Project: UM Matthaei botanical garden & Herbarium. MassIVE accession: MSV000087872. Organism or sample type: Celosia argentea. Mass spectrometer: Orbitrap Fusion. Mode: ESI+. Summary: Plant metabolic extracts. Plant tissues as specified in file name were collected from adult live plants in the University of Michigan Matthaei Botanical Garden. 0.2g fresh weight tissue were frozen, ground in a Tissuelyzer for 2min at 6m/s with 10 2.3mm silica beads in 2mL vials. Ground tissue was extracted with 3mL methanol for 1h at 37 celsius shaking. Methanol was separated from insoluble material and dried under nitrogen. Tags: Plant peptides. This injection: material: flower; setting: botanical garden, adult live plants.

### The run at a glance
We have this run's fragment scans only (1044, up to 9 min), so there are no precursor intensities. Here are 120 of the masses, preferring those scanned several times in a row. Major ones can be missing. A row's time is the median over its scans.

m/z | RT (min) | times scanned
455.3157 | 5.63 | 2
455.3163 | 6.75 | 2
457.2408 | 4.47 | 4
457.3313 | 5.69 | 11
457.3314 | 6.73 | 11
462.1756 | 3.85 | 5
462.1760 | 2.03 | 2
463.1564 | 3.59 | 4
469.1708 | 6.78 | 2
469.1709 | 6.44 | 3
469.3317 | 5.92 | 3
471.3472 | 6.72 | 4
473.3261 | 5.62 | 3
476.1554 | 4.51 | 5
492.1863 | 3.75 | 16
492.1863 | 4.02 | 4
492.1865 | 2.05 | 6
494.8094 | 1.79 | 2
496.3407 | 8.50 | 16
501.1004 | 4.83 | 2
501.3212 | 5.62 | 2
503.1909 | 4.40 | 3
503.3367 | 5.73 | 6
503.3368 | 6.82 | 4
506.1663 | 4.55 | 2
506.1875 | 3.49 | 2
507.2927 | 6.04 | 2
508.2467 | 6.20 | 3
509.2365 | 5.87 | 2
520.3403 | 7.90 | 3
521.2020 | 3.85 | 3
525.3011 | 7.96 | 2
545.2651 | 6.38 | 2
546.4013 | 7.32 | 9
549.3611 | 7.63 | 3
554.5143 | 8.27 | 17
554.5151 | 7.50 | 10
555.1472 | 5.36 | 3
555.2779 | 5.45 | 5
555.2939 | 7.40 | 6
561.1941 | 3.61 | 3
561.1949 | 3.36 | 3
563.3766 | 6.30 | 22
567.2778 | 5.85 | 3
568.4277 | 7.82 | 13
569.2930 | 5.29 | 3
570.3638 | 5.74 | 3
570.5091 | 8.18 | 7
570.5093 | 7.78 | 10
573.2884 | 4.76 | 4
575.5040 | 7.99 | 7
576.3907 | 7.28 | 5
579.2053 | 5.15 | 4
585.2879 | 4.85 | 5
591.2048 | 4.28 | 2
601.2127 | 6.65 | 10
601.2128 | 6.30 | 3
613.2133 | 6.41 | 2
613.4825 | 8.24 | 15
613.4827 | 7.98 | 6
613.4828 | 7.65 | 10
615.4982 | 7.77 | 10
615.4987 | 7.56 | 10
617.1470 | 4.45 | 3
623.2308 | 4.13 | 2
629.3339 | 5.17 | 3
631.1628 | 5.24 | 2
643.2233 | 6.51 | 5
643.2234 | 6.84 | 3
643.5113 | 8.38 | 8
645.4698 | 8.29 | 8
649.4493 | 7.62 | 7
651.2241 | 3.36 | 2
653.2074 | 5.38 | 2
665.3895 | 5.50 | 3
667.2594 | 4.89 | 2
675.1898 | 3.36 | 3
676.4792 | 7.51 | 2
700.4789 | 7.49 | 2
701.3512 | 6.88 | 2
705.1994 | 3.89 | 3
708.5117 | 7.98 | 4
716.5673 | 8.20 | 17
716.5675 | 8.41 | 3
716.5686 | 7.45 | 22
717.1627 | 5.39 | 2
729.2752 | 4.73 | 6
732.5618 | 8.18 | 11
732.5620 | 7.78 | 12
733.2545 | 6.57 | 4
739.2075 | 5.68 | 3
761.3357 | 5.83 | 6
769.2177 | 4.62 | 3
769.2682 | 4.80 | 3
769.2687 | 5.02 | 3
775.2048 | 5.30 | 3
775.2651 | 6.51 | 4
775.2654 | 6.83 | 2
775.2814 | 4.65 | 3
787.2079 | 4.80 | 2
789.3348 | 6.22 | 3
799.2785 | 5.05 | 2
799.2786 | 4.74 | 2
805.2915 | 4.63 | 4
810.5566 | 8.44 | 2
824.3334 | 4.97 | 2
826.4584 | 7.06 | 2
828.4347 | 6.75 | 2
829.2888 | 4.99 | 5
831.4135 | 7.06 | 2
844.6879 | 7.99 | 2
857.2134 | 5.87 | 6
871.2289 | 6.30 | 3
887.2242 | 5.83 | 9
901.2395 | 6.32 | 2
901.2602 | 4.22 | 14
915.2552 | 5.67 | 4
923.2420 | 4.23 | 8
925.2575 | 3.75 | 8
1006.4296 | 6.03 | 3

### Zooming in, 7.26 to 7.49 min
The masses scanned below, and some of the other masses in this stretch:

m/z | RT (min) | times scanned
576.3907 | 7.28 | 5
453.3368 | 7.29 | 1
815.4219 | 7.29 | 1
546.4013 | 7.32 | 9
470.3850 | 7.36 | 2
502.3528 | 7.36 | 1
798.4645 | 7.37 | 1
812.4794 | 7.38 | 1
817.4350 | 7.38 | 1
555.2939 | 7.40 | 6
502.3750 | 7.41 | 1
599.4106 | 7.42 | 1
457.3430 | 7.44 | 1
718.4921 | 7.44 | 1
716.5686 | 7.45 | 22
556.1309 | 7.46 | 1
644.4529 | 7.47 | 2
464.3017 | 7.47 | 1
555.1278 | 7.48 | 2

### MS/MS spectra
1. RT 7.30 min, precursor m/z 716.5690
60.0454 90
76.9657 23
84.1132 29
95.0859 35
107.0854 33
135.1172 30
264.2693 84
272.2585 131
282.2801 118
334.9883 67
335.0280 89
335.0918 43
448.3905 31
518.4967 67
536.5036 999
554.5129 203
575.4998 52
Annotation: Ion formula C40H78NO9+; adduct and structure open. Estimated probability 0.99. Class: Sphingolipids.
Assigned peaks:
- 60.0454 C2H6NO+
- 264.2693 C18H34N+
- 272.2585 C16H34NO2+
- 282.2801 C18H36NO+
- 536.5036 C34H66NO3+
- 554.5129 C34H68NO4+

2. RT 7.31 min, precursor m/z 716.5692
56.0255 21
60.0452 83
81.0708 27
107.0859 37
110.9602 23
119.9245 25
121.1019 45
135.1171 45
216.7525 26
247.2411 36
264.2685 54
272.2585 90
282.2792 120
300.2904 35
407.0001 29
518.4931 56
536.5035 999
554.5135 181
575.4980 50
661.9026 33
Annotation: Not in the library, but it fragments like HexCer 34:0;O4 offset by -18.0106 = -H2O. That gives C40H78NO9+. The formula is firmer than the structure.
Assigned peaks:
- 264.2685 C18H34N+
- 272.2585 C16H34NO2+
- 282.2792 C18H36NO+
- 300.2904 C18H38NO2+
- 518.4931 C34H64NO2+
- 536.5035 C34H66NO3+
- 554.5135 C34H68NO4+

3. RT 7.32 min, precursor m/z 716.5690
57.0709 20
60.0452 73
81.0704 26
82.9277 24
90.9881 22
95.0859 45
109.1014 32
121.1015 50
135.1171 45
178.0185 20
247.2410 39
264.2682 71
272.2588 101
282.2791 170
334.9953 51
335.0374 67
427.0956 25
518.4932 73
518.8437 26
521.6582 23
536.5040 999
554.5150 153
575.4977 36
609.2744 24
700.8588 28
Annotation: Ion formula C40H78NO9+; adduct and structure open. Estimated probability 0.99. Class: Sphingolipids.
Assigned peaks:
- 60.0452 C2H6NO+
- 95.0859 C7H11+
- 121.1015 C9H13+
- 135.1171 C10H15+
- 264.2682 C18H34N+
- 272.2588 C16H34NO2+
- 282.2791 C18H36NO+
- 518.4932 C34H64NO2+
- 536.5040 C34H66NO3+
- 554.5150 C34H68NO4+

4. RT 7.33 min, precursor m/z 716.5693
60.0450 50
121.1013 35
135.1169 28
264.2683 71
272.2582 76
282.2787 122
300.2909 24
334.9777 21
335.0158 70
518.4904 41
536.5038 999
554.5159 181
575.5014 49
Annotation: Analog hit: HexCer 34:0;O4 | [M+H]+ | delta -18.0106 | -H2O. Ion formula C40H78NO9+. The link is tentative.
Assigned peaks:
- 264.2683 C18H34N+
- 272.2582 C16H34NO2+
- 282.2787 C18H36NO+
- 300.2909 C18H38NO2+
- 536.5038 C34H66NO3+

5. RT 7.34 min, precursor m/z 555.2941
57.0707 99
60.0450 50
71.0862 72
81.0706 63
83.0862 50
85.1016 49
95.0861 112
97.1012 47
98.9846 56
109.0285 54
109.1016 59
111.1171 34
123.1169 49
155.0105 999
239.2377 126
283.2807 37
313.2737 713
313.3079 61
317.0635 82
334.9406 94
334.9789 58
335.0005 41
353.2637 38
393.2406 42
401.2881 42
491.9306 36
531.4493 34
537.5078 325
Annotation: Likely the lipid LPI 16:0 (C25H49O12P, [M+H-H2O]+). Estimated probability 0.70.
Assigned peaks:
- 57.0707 C4H9+
- 71.0862 C5H11+
- 81.0706 C6H9+
- 83.0862 C6H11+
- 85.1016 C6H13+
- 95.0861 C7H11+
- 97.1012 C7H13+
- 98.9846 H4O4P+
- 109.0285 C6H5O2+
- 109.1016 C8H13+
- 123.1169 C9H15+
- 155.0105 C3H8O5P+
- 239.2377 C16H31O+
- 313.2737 C19H37O3+
- 317.0635 C9H18O10P+
- 393.2406 C19H38O6P+

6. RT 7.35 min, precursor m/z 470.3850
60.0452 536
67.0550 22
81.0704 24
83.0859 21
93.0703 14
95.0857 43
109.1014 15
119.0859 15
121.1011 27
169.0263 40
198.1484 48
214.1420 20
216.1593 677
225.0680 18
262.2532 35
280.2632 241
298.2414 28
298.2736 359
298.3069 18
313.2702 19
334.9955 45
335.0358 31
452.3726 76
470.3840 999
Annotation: Tentatively the lipid Cer 27:2;O4 (C27H51NO5, [M+H]+). Estimated probability 0.57.
Assigned peaks:
- 60.0452 C2H6NO+
- 95.0857 C7H11+
- 121.1011 C9H13+
- 198.1484 C11H20NO2+
- 216.1593 C11H22NO3+
- 262.2532 C18H32N+
- 280.2632 C18H34NO+
- 298.2736 C18H36NO2+
- 452.3726 C27H50NO4+
- 470.3840 precursor

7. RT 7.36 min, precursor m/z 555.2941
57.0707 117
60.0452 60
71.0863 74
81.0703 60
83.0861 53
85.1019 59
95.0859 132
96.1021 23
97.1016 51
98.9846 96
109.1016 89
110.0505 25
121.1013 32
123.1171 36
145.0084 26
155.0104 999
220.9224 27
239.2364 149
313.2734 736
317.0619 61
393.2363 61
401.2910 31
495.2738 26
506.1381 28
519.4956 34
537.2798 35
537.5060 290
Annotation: Likely the lipid LPI 16:0 (C25H49O12P, [M+H-H2O]+). Estimated probability 0.71.
Assigned peaks:
- 57.0707 C4H9+
- 71.0863 C5H11+
- 81.0703 C6H9+
- 83.0861 C6H11+
- 85.1019 C6H13+
- 95.0859 C7H11+
- 97.1016 C7H13+
- 98.9846 H4O4P+
- 109.1016 C8H13+
- 155.0104 C3H8O5P+
- 239.2364 C16H31O+
- 313.2734 C19H37O3+

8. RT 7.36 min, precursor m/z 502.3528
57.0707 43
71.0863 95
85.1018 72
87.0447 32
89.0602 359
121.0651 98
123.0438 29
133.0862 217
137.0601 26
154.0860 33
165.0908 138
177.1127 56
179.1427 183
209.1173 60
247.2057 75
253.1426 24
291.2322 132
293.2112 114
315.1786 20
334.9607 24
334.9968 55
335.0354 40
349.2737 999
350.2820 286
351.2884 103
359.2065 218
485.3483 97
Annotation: Best ion formula, uncertain: C30H48NO5+. Estimated probability 0.82.
Assigned peaks:
- 57.0707 C4H9+
- 71.0863 C5H11+
- 85.1018 C6H13+
- 121.0651 C8H9O+
- 165.0908 C10H13O2+
- 179.1427 C12H19O+
- 209.1173 C12H17O3+
- 247.2057 C17H27O+
- 291.2322 C19H31O2+
- 293.2112 C18H29O3+
- 349.2737 C22H37O3+
- 350.2820 C22H38O3+•
- 351.2884 C22H39O3+

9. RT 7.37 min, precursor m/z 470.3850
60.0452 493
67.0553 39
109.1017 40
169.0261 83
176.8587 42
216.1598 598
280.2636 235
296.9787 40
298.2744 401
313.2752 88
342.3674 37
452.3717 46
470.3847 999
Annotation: Best ion formula, uncertain: C27H52NO5+. Estimated probability 0.57.
Assigned peaks:
- 60.0452 C2H6NO+
- 109.1017 C8H13+
- 216.1598 C11H22NO3+
- 280.2636 C18H34NO+
- 298.2744 C18H36NO2+
- 470.3847 precursor

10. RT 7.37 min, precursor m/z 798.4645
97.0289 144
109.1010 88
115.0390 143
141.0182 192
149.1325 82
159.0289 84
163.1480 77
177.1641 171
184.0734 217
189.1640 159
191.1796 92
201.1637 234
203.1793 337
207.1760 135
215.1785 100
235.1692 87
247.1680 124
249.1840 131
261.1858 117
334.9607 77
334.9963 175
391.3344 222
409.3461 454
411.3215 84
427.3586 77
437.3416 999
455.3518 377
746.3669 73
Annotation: C41H68NO14+; most likely C41H64O14 as [M+NH4]+. No structure assigned. Estimated probability 0.97.
Assigned peaks:
- 97.0289 C5H5O2+
- 109.1010 C8H13+
- 115.0390 C5H7O3+
- 141.0182 C6H5O4+
- 149.1325 C11H17+
- 159.0289 C6H7O5+
- 163.1480 C12H19+
- 177.1641 C13H21+
- 189.1640 C14H21+
- 191.1796 C14H23+
- 201.1637 C15H21+
- 203.1793 C15H23+
- 235.1692 C15H23O2+
- 261.1858 C17H25O2+
- 409.3461 C29H45O+
- 427.3586 C29H47O2+
- 437.3416 C30H45O2+
- 455.3518 C30H47O3+

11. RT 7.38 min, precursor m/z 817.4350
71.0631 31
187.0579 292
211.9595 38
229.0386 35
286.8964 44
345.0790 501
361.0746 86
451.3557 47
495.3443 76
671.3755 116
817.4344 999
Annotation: C42H66NaO14+; most likely C42H66O14 as [M+Na]+. No structure assigned. Estimated probability 0.98. Class: Prenol lipids.
Assigned peaks:
- 187.0579 C6H12NaO5+
- 345.0790 C12H18NaO10+
- 361.0746 C12H18NaO11+
- 451.3557 C29H48NaO2+
- 495.3443 C30H48NaO4+
- 671.3755 C36H56NaO10+
- 817.4344 precursor

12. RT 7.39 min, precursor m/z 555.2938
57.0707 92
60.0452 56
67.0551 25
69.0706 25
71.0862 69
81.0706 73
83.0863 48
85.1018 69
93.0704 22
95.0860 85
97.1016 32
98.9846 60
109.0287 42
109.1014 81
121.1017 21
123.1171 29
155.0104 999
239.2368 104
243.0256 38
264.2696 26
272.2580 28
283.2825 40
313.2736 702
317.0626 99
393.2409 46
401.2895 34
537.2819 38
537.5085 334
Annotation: Likely the lipid LPI 16:0 (C25H49O12P, [M+H-H2O]+). Estimated probability 0.71.
Assigned peaks:
- 57.0707 C4H9+
- 71.0862 C5H11+
- 81.0706 C6H9+
- 83.0863 C6H11+
- 85.1018 C6H13+
- 95.0860 C7H11+
- 98.9846 H4O4P+
- 109.0287 C6H5O2+
- 109.1014 C8H13+
- 155.0104 C3H8O5P+
- 239.2368 C16H31O+
- 313.2736 C19H37O3+
- 317.0626 C9H18O10P+
- 393.2409 C19H38O6P+

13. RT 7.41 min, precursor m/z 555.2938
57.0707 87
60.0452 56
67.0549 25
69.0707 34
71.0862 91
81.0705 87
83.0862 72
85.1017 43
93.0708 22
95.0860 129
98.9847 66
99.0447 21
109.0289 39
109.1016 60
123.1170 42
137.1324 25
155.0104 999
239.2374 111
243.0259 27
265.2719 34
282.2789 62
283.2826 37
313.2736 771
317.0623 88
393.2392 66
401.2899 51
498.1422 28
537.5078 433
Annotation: Likely the lipid LPI 16:0 (C25H49O12P, [M+H-H2O]+). Estimated probability 0.71.
Assigned peaks:
- 57.0707 C4H9+
- 71.0862 C5H11+
- 81.0705 C6H9+
- 83.0862 C6H11+
- 85.1017 C6H13+
- 95.0860 C7H11+
- 98.9847 H4O4P+
- 109.1016 C8H13+
- 123.1170 C9H15+
- 155.0104 C3H8O5P+
- 239.2374 C16H31O+
- 313.2736 C19H37O3+
- 317.0623 C9H18O10P+
- 393.2392 C19H38O6P+
- 401.2899 C22H41O6+

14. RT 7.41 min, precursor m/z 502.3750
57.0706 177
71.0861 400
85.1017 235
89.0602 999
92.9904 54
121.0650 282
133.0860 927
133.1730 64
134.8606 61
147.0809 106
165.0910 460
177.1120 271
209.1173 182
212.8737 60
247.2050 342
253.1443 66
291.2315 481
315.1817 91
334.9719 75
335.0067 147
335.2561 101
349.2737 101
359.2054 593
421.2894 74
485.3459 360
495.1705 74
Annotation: C27H52NO7+; most likely C27H48O7 as [M+NH4]+. No structure assigned. Estimated probability 0.97.
Possible structures for C27H48O7 [M+NH4]+ (probability):
- CCCCCCC(C)(C)c1ccc(OCCOCCOCCOCCOCCOCCO)cc1: 0.21
- CCCCCCCCCc1ccc(OCCOCCOCCOCCOCCOCCO)cc1: 0.14
- none of these: 0.65
Assigned peaks:
- 57.0706 C4H9+
- 71.0861 C5H11+
- 85.1017 C6H13+
- 121.0650 C8H9O+
- 147.0809 C10H11O+
- 165.0910 C10H13O2+
- 209.1173 C12H17O3+
- 247.2050 C17H27O+
- 253.1443 C14H21O4+
- 485.3459 C27H49O7+

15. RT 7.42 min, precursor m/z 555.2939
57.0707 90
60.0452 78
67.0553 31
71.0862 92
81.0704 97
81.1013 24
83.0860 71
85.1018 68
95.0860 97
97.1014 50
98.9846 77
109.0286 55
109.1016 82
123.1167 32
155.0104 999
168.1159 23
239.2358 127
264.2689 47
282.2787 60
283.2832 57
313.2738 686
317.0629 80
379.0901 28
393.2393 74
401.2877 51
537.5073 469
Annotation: Likely the lipid LPI 16:0 (C25H49O12P, [M+H-H2O]+). Estimated probability 0.70.
Assigned peaks:
- 57.0707 C4H9+
- 71.0862 C5H11+
- 81.0704 C6H9+
- 83.0860 C6H11+
- 85.1018 C6H13+
- 95.0860 C7H11+
- 97.1014 C7H13+
- 98.9846 H4O4P+
- 109.0286 C6H5O2+
- 109.1016 C8H13+
- 155.0104 C3H8O5P+
- 313.2738 C19H37O3+
- 317.0629 C9H18O10P+
- 393.2393 C19H38O6P+

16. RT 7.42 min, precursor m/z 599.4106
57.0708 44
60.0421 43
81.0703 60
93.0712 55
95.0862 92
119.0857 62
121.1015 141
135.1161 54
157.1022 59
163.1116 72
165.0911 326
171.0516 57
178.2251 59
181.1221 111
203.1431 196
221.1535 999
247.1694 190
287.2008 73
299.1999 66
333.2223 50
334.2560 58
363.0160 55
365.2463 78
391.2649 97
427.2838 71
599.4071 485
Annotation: Best ion formula, uncertain: C40H55O4+. Estimated probability 0.81. Class: Prenol lipids.
Assigned peaks:
- 57.0708 C4H9+
- 81.0703 C6H9+
- 95.0862 C7H11+
- 119.0857 C9H11+
- 121.1015 C9H13+
- 135.1161 C10H15+
- 157.1022 C12H13+
- 163.1116 C11H15O+
- 165.0911 C10H13O2+
- 181.1221 C11H17O2+
- 203.1431 C14H19O+
- 221.1535 C14H21O2+
- 247.1694 C16H23O2+
- 287.2008 C19H27O2+
- 299.1999 C20H27O2+
- 333.2223 C24H29O+
- 427.2838 C27H39O4+
- 599.4071 precursor

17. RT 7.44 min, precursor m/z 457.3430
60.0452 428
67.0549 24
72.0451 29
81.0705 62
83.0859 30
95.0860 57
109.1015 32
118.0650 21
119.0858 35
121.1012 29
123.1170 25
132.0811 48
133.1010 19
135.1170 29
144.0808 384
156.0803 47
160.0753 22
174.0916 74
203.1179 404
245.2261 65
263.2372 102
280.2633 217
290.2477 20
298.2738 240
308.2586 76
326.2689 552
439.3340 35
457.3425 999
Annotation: C28H45N2O3+; most likely C28H44N2O3 as [M+H]+. No structure assigned. Estimated probability 0.84.
Assigned peaks:
- 60.0452 C2H6NO+
- 67.0549 C5H7+
- 72.0451 C3H6NO+
- 81.0705 C6H9+
- 83.0859 C6H11+
- 95.0860 C7H11+
- 109.1015 C8H13+
- 119.0858 C9H11+
- 121.1012 C9H13+
- 123.1170 C9H15+
- 132.0811 C9H10N+
- 135.1170 C10H15+
- 144.0808 C10H10N+
- 156.0803 C11H10N+
- 160.0753 C10H10NO+
- 174.0916 C11H12NO+
- 203.1179 C12H15N2O+
- 245.2261 C18H29+
- 263.2372 C18H31O+
- 280.2633 C18H34NO+
- 298.2738 C18H36NO2+
- 308.2586 C19H34NO2+
- 326.2689 C19H36NO3+
- 457.3425 precursor

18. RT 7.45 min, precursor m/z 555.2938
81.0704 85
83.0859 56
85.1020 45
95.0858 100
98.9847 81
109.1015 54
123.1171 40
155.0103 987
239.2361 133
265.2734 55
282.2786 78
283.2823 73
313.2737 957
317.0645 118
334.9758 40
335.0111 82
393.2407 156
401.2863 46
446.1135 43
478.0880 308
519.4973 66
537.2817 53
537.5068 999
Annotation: Best ion formula, uncertain: C25H48O11P+. Estimated probability 0.76.
Assigned peaks:
- 81.0704 C6H9+
- 83.0859 C6H11+
- 85.1020 C6H13+
- 95.0858 C7H11+
- 98.9847 H4O4P+
- 109.1015 C8H13+
- 155.0103 C3H8O5P+
- 313.2737 C19H37O3+
- 317.0645 C9H18O10P+
- 393.2407 C19H38O6P+
- 537.2817 C25H46O10P+

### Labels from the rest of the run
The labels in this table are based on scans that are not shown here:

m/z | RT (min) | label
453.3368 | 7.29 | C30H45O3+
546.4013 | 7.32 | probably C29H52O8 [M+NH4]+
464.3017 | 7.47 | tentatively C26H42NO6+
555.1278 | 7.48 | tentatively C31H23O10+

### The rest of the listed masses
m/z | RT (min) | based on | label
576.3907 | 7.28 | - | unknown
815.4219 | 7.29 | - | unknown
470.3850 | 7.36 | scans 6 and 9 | tentatively Cer 27:2;O4, C27H51NO5 [M+H]+
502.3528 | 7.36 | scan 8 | tentatively C30H48NO5+
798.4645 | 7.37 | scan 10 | probably C41H64O14 [M+NH4]+
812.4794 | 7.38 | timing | probably [M+NH4]+ of the molecule that gives 817.4350 (C42H66O14)
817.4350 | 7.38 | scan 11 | probably C42H66O14 [M+Na]+
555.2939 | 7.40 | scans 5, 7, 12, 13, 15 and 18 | likely LPI 16:0, C25H49O12P [M+H-H2O]+
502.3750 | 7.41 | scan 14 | probably C27H48O7 [M+NH4]+
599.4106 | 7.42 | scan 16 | tentatively C40H55O4+
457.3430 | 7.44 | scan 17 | probably C28H44N2O3 [M+H]+
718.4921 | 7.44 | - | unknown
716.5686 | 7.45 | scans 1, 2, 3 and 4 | C40H78NO9+
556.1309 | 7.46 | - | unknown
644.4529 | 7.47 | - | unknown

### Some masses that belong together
- At 7.38 min, 2 masses probably come from one molecule, C42H66O14: 817.4350 [M+Na]+ and 812.4794 [M+NH4]+.